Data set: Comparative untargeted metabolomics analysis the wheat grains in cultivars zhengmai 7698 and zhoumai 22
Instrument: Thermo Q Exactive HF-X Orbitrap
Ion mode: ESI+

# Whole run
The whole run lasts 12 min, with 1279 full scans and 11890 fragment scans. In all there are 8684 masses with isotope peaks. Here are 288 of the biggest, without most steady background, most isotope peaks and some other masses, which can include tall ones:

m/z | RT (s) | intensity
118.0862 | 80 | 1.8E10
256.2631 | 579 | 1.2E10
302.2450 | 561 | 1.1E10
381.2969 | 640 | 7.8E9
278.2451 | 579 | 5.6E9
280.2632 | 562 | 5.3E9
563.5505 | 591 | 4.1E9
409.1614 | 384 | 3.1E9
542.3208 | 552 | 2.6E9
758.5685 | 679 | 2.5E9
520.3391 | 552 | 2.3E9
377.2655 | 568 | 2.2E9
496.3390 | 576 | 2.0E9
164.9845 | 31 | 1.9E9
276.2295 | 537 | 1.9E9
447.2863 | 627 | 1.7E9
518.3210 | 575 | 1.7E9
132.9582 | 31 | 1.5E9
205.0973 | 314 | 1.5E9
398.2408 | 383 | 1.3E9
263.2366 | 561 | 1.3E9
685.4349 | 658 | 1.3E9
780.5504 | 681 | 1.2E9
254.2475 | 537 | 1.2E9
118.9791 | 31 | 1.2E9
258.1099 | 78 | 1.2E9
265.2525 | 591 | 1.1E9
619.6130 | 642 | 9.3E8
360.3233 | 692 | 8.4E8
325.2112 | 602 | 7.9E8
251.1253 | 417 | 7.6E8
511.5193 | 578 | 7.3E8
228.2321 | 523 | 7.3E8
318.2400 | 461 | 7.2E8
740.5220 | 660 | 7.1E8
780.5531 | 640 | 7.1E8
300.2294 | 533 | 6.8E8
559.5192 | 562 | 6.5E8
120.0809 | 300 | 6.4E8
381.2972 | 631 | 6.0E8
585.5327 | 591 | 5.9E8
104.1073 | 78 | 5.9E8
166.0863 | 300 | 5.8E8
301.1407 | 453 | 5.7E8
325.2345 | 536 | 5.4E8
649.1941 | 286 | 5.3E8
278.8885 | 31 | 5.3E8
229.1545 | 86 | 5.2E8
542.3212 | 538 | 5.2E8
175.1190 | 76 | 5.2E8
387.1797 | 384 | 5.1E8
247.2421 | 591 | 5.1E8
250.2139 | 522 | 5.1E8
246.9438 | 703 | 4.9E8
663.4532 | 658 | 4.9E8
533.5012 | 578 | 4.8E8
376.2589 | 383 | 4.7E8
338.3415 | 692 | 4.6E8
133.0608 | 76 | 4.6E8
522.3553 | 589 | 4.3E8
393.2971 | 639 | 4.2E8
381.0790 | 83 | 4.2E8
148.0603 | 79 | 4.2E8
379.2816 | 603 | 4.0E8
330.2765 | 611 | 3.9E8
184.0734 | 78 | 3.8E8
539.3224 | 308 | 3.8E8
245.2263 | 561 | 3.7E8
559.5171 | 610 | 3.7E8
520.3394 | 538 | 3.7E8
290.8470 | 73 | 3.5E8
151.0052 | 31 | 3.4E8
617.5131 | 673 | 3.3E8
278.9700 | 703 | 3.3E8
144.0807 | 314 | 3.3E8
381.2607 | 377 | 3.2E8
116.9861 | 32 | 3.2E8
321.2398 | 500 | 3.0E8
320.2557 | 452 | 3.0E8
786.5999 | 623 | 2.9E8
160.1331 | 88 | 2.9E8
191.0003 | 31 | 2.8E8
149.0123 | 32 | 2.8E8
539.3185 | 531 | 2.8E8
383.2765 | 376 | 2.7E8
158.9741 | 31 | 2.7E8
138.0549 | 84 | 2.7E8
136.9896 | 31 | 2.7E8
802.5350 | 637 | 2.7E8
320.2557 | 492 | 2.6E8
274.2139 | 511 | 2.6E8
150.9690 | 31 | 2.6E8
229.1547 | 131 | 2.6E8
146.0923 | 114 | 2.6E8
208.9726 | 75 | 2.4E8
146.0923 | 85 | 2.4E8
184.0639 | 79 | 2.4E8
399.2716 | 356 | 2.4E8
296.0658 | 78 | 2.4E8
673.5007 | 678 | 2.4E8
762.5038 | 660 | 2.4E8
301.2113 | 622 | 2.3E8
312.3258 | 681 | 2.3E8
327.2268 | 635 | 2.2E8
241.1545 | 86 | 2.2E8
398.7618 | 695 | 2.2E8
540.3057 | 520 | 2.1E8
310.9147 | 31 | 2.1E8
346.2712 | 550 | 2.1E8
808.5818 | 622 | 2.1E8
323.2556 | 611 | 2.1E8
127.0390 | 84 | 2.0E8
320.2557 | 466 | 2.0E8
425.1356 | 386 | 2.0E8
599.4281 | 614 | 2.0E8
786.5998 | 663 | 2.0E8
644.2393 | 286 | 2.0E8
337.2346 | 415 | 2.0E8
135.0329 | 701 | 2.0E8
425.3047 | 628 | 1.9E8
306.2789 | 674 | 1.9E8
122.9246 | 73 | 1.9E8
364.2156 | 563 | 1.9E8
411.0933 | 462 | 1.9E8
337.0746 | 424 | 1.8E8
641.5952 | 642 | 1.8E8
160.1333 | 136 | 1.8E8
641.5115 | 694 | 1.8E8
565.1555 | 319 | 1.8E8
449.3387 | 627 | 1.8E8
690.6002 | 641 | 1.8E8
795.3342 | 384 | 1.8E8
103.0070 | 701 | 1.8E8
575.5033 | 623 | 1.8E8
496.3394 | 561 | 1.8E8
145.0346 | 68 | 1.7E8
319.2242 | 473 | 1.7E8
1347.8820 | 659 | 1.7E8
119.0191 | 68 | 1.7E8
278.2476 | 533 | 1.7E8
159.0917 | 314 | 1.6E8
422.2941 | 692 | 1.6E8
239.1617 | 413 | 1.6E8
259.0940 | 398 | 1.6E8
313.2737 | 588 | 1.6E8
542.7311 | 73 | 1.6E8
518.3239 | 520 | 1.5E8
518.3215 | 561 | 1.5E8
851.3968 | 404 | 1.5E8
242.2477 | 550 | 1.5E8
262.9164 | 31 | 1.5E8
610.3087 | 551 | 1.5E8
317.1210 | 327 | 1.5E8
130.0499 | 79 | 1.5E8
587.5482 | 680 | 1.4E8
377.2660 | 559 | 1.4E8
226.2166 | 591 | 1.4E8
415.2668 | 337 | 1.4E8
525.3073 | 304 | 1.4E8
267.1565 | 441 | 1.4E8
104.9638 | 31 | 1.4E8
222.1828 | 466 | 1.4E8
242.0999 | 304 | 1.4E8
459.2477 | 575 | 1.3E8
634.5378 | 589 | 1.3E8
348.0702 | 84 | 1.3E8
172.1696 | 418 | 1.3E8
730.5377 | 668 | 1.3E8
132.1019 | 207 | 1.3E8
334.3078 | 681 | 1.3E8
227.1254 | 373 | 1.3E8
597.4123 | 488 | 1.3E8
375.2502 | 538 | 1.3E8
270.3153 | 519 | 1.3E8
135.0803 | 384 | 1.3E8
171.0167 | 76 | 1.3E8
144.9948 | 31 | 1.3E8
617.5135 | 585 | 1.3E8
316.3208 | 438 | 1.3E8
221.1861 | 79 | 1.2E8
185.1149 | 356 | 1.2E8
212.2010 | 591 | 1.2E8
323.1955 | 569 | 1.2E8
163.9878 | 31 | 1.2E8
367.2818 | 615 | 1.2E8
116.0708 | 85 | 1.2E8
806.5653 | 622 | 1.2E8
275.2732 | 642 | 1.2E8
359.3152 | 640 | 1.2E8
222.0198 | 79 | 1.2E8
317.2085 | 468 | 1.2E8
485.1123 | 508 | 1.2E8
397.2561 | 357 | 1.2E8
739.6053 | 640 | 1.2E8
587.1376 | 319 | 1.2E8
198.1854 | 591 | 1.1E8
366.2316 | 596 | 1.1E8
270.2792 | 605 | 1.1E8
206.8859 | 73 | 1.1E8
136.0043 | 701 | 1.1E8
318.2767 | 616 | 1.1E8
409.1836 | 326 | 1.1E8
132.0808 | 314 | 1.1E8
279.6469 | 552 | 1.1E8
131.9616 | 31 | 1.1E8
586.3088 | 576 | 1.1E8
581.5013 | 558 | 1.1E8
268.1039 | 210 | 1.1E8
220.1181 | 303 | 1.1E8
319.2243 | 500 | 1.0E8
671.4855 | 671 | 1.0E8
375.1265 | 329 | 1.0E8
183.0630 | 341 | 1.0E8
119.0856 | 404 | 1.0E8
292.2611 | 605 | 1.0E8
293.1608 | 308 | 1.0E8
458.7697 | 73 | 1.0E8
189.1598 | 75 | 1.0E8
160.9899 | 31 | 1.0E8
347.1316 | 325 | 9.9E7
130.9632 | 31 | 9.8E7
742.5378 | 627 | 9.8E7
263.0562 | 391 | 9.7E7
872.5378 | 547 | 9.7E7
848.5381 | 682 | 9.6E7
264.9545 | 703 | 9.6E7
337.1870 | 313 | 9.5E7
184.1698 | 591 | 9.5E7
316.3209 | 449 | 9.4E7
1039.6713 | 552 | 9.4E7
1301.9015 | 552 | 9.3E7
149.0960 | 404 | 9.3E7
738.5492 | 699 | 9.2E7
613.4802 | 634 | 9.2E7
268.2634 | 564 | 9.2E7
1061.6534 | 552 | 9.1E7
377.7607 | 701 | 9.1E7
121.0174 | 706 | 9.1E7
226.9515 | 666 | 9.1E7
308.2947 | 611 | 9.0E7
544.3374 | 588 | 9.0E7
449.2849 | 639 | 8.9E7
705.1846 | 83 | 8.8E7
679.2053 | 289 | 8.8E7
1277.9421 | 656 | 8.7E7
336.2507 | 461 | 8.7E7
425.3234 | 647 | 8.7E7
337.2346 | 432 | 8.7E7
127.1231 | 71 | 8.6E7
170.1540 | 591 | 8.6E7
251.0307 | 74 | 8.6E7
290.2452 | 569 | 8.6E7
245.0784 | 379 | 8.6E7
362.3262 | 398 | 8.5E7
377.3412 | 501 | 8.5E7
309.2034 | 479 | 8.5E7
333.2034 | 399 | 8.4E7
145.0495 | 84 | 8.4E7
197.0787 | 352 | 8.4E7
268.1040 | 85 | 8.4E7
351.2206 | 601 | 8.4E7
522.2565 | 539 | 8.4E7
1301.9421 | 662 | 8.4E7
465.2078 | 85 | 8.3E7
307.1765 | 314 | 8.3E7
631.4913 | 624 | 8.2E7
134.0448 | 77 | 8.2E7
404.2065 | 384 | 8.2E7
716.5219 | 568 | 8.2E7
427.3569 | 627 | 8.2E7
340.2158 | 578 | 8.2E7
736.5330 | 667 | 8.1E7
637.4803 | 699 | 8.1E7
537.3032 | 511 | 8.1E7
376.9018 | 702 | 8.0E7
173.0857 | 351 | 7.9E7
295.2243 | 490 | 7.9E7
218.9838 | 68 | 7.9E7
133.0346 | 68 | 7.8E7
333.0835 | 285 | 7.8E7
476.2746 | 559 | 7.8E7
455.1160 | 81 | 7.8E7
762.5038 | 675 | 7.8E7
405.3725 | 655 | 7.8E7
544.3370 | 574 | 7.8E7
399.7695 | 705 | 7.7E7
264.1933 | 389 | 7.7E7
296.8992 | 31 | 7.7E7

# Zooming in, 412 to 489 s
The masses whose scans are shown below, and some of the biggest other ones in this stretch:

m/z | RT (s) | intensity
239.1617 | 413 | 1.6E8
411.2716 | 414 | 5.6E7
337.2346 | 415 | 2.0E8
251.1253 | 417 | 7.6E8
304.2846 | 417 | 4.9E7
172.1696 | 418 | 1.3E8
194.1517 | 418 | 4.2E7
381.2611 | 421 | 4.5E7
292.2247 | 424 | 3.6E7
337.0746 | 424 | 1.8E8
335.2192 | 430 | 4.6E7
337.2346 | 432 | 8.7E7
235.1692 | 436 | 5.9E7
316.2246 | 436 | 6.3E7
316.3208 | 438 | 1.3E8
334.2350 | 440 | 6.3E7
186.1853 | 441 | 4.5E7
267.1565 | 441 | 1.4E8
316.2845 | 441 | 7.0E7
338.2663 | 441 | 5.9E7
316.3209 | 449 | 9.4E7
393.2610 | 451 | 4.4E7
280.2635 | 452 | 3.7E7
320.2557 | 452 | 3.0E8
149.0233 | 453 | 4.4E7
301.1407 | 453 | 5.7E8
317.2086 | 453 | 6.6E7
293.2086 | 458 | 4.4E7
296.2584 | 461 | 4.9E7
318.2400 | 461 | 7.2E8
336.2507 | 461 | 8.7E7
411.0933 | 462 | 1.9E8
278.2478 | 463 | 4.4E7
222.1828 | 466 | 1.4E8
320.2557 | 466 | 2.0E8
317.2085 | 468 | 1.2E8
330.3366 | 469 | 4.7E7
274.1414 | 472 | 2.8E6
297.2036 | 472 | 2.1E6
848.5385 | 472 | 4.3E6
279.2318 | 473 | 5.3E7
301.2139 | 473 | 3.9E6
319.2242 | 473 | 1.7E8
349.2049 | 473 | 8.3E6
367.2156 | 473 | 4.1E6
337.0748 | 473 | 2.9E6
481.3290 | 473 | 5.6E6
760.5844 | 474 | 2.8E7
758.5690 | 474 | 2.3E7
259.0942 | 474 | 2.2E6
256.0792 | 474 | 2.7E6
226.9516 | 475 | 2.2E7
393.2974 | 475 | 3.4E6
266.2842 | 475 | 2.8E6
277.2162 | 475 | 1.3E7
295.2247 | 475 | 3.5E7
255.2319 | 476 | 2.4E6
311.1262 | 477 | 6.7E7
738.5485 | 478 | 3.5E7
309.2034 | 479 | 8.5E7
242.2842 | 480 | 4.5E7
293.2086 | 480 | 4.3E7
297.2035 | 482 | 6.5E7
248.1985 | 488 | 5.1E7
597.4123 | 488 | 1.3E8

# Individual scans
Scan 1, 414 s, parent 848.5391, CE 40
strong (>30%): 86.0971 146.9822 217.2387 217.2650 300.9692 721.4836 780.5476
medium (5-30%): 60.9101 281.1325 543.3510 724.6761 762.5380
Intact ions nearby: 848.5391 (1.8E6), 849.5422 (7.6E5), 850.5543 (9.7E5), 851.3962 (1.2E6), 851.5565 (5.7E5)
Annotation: Losses from the precursor: C3H2O3 to 762.5380. By mass alone: 86.0971 C5H12N+. No formula scored well. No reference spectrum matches.

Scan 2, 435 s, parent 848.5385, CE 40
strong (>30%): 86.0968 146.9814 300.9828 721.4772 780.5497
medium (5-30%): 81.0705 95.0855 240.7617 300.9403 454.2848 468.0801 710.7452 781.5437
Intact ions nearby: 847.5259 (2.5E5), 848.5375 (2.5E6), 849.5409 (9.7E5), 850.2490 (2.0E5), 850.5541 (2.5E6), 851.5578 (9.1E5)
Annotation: By mass alone: 95.0855 C7H11+, 86.0968 C5H12N+, 81.0705 C6H9+. No formula scored well. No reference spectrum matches.

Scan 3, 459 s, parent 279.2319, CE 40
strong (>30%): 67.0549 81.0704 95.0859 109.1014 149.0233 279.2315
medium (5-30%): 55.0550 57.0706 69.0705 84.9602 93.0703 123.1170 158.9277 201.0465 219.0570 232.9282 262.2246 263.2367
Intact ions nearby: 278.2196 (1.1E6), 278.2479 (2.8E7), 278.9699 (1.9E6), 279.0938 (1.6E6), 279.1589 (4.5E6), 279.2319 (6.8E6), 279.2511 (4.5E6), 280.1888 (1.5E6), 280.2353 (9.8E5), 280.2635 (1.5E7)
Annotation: Composition C18H31O2+; not identified further. Possibly formed in the source. The spectrum may be mixed.
Peak assignments:
- 55.0550 = C4H7+
- 57.0706 = C4H9+
- 67.0549 = C5H7+
- 69.0705 = C5H9+
- 81.0704 = C6H9+
- 93.0703 = C7H9+
- 95.0859 = C7H11+
- 109.1014 = C8H13+
- 123.1170 = C9H15+
- 279.2315 = precursor

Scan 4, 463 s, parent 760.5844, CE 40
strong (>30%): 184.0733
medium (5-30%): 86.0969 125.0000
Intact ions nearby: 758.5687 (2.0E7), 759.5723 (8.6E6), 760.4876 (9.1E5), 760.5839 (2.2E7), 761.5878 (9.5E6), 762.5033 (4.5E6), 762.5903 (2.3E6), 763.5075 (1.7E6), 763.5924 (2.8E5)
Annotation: Lipid: PC 34:1 (C42H82NO8P, [M+H]+).
Peak assignments:
- 86.0969 = C5H12N+
- 125.0000 = C2H6O4P+
- 184.0733 = C5H15NO4P+

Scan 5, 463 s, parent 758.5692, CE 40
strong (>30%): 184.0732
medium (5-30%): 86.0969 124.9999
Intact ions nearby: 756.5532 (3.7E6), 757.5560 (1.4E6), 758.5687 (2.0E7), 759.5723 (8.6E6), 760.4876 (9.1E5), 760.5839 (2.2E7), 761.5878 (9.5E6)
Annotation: PC 34:2, C42H80NO8P, [M+H]+; phosphatidylcholine by its class-specific fragments. Sum composition; the individual chains are not resolved.
Peak assignments:
- 86.0969 = C5H12N+
- 124.9999 = C2H6O4P+
- 184.0732 = C5H15NO4P+

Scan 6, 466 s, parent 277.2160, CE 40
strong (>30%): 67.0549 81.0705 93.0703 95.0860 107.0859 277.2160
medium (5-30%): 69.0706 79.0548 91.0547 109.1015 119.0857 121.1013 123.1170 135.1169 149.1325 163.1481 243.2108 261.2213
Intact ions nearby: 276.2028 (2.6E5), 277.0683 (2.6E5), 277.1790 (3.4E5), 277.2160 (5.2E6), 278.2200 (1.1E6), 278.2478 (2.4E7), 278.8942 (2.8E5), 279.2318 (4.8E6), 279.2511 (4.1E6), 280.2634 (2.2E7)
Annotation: Composition C18H29O2+; not identified further. Possibly formed in the source.
Peak assignments:
- 67.0549 = C5H7+
- 69.0706 = C5H9+
- 79.0548 = C6H7+
- 81.0705 = C6H9+
- 91.0547 = C7H7+
- 93.0703 = C7H9+
- 95.0860 = C7H11+
- 107.0859 = C8H11+
- 109.1015 = C8H13+
- 119.0857 = C9H11+
- 121.1013 = C9H13+
- 123.1170 = C9H15+
- 135.1169 = C10H15+
- 149.1325 = C11H17+
- 163.1481 = C12H19+
- 277.2160 = precursor

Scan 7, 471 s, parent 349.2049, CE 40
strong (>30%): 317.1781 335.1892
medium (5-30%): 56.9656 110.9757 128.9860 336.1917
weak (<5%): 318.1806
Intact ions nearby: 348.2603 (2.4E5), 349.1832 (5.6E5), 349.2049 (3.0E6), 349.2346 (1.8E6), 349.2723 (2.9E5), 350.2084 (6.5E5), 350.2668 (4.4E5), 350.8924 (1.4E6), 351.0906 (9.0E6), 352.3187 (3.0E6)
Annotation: Formula candidates: C17H33O5S+, score 0.18. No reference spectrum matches.

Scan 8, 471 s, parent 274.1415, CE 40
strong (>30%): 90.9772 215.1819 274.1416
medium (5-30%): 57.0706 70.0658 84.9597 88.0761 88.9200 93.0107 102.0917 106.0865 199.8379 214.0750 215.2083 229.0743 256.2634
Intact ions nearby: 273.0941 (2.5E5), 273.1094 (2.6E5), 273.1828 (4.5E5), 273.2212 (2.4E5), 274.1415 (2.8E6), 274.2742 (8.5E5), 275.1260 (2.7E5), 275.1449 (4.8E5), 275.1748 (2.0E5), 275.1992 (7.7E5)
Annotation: By mass alone: 106.0865 C4H12NO2+, 102.0917 C5H12NO+, 88.0761 C4H10NO+, 70.0658 C4H8N+, 57.0706 C4H9+. No formula scored well. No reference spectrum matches.

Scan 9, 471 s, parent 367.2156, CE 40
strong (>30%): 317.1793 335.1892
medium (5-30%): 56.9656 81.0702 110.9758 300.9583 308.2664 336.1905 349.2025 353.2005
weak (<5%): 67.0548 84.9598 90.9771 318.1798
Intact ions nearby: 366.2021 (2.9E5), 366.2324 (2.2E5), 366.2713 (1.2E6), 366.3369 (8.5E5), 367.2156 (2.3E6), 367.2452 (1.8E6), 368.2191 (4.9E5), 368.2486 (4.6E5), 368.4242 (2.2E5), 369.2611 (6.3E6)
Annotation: Losses from the precursor: CH4O to 335.1892. Formula candidates: C17H35O6S+, score 0.64. The first would be C17H34O6S as [M+H]+. If C17H35O6S+: fragments: 353.2005 C16H33O6S+, 335.1892 C16H31O5S+, 317.1793 C16H29O4S+, 110.9758 CH3O4S+, 81.0702 C6H9+, 67.0548 C5H7+. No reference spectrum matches.

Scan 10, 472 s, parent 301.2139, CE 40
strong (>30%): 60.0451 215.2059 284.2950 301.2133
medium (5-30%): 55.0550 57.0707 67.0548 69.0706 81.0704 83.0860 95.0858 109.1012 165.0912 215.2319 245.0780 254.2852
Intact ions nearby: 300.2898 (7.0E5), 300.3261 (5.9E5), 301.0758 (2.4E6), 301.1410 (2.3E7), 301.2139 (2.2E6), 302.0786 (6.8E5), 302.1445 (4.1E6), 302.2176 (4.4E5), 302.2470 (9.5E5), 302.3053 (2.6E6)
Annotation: Composition C18H30NaO2+; not identified further. This ion alone may not settle the call. The spectrum may be mixed.

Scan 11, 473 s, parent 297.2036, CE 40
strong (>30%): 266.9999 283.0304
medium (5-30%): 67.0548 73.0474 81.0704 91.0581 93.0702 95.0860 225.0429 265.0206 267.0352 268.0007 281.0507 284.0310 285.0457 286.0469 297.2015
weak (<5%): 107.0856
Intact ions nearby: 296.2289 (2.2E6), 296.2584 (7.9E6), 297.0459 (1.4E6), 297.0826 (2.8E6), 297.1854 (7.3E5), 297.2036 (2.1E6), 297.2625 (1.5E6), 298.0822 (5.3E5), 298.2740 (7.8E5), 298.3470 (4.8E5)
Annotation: C15H30NaO4+; most likely C15H30O4 as [M+Na]+. No structure assigned. Some main peaks are unassigned, so the spectrum may be mixed. The spectrum may be mixed.

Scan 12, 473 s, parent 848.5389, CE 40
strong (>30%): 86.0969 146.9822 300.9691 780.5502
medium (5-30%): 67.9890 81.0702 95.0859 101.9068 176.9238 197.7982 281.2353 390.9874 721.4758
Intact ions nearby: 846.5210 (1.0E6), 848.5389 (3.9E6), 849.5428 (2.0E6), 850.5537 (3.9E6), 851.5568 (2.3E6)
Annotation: By mass alone: 95.0859 C7H11+, 86.0969 C5H12N+, 81.0702 C6H9+. No formula scored well. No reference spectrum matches.

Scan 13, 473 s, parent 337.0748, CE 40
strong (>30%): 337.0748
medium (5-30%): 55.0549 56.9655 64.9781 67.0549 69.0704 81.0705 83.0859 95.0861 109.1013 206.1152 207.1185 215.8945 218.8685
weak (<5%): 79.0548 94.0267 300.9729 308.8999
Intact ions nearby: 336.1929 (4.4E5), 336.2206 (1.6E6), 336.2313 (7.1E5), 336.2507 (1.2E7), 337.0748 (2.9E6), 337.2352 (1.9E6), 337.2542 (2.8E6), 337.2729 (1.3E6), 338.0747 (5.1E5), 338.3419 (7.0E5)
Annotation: By mass alone: 109.1013 C8H13+, 95.0861 C7H11+, 83.0859 C6H11+, 81.0705 C6H9+, 79.0548 C6H7+, 69.0704 C5H9+, 67.0549 C5H7+, 55.0549 C4H7+. No formula scored well. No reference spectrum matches. The spectrum may be mixed.

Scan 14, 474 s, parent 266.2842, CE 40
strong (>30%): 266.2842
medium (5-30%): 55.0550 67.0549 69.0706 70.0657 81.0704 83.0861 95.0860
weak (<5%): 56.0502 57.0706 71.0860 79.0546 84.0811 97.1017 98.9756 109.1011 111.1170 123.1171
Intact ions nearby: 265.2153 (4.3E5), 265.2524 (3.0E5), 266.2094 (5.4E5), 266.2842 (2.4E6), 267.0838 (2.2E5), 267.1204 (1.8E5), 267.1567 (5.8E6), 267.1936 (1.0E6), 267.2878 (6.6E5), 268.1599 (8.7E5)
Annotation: Composition C18H36N+; not identified further.
Peak assignments:
- 55.0550 = C4H7+
- 56.0502 = C3H6N+
- 57.0706 = C4H9+
- 67.0549 = C5H7+
- 69.0706 = C5H9+
- 70.0657 = C4H8N+
- 71.0860 = C5H11+
- 79.0546 = C6H7+
- 81.0704 = C6H9+
- 83.0861 = C6H11+
- 84.0811 = C5H10N+
- 95.0860 = C7H11+
- 97.1017 = C7H13+
- 109.1011 = C8H13+
- 111.1170 = C8H15+
- 123.1171 = C9H15+
- 266.2842 = precursor

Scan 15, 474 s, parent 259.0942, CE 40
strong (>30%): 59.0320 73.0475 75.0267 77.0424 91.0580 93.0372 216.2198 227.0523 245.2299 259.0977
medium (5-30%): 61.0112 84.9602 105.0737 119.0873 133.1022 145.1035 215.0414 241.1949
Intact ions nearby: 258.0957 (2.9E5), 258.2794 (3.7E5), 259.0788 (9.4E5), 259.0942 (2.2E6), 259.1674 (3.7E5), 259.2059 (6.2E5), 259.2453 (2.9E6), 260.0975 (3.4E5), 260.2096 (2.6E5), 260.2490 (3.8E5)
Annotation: By mass alone: 133.1022 C10H13+. No formula scored well. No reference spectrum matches. The spectrum may be mixed.

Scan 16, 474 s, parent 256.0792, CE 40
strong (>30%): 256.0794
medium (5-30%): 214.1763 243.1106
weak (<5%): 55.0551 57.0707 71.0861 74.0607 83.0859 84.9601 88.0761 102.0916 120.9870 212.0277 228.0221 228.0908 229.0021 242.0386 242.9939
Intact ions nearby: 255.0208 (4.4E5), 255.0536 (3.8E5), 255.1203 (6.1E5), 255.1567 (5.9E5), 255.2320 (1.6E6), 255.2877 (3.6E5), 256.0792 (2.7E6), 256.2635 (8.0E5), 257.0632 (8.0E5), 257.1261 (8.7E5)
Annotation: By mass alone: 102.0916 C5H12NO+, 88.0761 C4H10NO+, 74.0607 C3H8NO+, 71.0861 C5H11+, 57.0707 C4H9+, 55.0551 C4H7+. No formula scored well. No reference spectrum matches.

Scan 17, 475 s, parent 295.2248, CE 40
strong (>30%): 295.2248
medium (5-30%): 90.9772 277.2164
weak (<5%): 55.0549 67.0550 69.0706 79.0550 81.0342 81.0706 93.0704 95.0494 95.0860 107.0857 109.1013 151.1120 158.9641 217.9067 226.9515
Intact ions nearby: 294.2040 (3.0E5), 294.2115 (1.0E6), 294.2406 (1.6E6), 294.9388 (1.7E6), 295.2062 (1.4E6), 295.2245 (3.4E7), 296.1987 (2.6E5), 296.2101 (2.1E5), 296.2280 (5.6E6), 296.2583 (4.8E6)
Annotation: By mass alone: 95.0860 C7H11+, 95.0494 C6H7O+, 93.0704 C7H9+, 81.0706 C6H9+, 81.0342 C5H5O+, 79.0550 C6H7+, 69.0706 C5H9+, 67.0550 C5H7+, 55.0549 C4H7+. No formula scored well. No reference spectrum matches.

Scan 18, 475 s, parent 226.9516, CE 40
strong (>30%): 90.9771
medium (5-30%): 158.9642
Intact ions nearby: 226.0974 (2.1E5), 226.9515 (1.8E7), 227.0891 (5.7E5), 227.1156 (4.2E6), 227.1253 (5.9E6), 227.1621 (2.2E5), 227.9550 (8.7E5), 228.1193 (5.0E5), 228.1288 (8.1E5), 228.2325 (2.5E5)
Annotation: Likely salt cluster ion.

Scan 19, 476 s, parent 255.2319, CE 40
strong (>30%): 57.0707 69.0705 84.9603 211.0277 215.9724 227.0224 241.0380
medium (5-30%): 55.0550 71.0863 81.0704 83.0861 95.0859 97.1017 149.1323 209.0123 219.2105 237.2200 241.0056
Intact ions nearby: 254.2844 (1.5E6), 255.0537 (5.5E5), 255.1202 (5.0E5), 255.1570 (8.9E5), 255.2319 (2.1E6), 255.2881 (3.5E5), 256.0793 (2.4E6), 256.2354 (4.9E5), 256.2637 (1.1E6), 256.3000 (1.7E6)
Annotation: Composition C16H31O2+; not identified further. The spectrum may be mixed.

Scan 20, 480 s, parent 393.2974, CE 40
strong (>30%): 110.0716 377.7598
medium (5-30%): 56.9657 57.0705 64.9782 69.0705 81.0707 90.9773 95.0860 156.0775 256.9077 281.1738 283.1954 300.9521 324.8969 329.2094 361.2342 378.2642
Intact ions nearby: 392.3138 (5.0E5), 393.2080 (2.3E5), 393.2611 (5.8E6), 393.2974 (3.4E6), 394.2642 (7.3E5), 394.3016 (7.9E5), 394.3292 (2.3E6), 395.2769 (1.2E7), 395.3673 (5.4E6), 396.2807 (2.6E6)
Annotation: By mass alone: 110.0716 C5H8N3+, 95.0860 C7H11+, 81.0707 C6H9+, 69.0705 C5H9+, 57.0705 C4H9+. No formula scored well. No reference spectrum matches. The spectrum may be mixed.

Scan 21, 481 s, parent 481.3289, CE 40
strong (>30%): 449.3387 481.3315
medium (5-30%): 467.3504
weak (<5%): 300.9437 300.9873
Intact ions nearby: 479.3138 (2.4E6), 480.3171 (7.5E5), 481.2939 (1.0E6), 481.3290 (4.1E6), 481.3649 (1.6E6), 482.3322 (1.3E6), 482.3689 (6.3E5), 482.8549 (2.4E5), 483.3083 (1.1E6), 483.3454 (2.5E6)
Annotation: Formula candidates: C24H50O7P+, score 0.45. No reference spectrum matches.

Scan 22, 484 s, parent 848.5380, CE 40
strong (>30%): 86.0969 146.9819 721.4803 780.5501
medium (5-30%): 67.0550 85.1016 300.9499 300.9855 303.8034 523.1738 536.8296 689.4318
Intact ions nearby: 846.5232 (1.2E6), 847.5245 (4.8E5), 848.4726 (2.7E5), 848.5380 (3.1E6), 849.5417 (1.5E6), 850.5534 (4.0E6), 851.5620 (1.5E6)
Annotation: By mass alone: 86.0969 C5H12N+, 85.1016 C6H13+, 67.0550 C5H7+. No formula scored well. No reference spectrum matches.

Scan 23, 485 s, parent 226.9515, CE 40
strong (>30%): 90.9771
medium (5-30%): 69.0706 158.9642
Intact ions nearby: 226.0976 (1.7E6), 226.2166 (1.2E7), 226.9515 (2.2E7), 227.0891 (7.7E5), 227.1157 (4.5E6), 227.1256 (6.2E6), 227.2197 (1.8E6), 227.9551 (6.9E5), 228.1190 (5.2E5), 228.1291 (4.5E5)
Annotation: Likely salt cluster ion. The spectrum may be mixed.

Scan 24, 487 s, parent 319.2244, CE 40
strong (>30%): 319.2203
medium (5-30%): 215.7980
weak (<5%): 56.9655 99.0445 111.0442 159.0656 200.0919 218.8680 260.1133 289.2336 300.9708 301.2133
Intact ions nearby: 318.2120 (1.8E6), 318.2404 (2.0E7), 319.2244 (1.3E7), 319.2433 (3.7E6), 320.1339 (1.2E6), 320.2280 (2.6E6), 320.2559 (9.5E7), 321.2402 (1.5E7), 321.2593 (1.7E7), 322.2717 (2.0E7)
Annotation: By mass alone: 111.0442 C6H7O2+, 99.0445 C5H7O2+. No formula scored well. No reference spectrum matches.

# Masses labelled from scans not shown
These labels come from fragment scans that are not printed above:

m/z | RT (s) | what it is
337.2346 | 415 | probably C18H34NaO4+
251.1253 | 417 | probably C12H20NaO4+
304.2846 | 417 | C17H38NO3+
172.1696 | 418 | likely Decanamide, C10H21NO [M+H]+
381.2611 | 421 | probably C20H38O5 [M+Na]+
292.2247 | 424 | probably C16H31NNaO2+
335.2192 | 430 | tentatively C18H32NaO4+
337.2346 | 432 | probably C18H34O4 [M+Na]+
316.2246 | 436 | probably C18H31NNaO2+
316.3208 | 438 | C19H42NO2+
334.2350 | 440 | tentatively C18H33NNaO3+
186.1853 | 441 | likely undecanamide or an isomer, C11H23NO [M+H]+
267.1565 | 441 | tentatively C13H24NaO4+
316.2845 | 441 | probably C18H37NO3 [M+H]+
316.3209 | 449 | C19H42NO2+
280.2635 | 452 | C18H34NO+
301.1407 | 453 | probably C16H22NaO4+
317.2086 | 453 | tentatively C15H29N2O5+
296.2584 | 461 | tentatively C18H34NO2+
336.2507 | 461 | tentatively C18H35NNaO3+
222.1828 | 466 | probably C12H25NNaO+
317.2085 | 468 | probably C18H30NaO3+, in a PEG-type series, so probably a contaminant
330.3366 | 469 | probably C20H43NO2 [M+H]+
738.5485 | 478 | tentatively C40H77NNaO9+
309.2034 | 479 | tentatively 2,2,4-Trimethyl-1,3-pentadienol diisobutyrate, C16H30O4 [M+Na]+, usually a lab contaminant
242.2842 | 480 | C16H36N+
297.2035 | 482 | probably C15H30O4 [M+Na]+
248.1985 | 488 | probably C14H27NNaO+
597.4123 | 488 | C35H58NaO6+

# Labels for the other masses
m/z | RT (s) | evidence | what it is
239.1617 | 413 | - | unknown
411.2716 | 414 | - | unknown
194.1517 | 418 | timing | probably [M+Na]+ of the molecule that gives 172.1696 (likely Decanamide)
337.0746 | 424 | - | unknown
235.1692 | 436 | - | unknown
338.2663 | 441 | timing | probably [M+Na]+ of the molecule that gives 316.2845 (C18H37NO3)
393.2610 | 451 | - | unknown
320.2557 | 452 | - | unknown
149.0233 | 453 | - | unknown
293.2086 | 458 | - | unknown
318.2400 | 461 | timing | probably [M+Na]+ of the molecule that gives 296.2584 (tentatively C18H33NO2)
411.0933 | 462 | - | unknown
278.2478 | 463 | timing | probably [M+H-H2O]+ of the molecule that gives 296.2584 (tentatively C18H33NO2)
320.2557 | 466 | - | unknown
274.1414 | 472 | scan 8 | unknown
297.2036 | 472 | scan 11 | probably C15H30O4 [M+Na]+ (the spectrum may be mixed)
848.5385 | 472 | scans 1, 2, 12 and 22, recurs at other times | unknown (perhaps background, or a peak's tail)
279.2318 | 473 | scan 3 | C18H31O2+ (the spectrum may be mixed)
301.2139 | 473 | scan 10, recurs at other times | probably C18H30NaO2+ (the spectrum may be mixed) (perhaps background, or a peak's tail)
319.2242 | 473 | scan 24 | unknown
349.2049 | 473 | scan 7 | unknown
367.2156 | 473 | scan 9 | unknown
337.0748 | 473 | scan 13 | unknown
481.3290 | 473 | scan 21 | unknown
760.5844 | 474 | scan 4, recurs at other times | PC 34:1, C42H82NO8P [M+H]+ (perhaps background, or a peak's tail)
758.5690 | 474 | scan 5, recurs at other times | PC 34:2, C42H80NO8P [M+H]+ (perhaps background, or a peak's tail)
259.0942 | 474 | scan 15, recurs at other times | unknown (perhaps background, or a peak's tail)
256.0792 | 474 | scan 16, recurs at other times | unknown (perhaps background, or a peak's tail)
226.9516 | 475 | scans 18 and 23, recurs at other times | probably a salt cluster ion (perhaps background, or a peak's tail)
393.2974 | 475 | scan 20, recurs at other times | unknown (perhaps background, or a peak's tail)
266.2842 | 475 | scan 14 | C18H36N+
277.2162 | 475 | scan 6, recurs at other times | C18H29O2+ (perhaps background, or a peak's tail)
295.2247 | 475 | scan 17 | unknown
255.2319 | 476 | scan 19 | probably C16H31O2+ (the spectrum may be mixed)
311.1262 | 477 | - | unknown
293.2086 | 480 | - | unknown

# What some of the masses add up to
- At 418 s, 2 masses probably come from one molecule, likely Decanamide (C10H21NO): 172.1696 [M+H]+ and 194.1517 [M+Na]+.
- At 441 s, 2 masses probably come from one molecule, C18H37NO3: 316.2845 [M+H]+ and 338.2663 [M+Na]+.
- At 461 s, 3 masses probably come from one molecule, C18H33NO2: 296.2584 [M+H]+, 318.2400 [M+Na]+ and 278.2478 [M+H-H2O]+.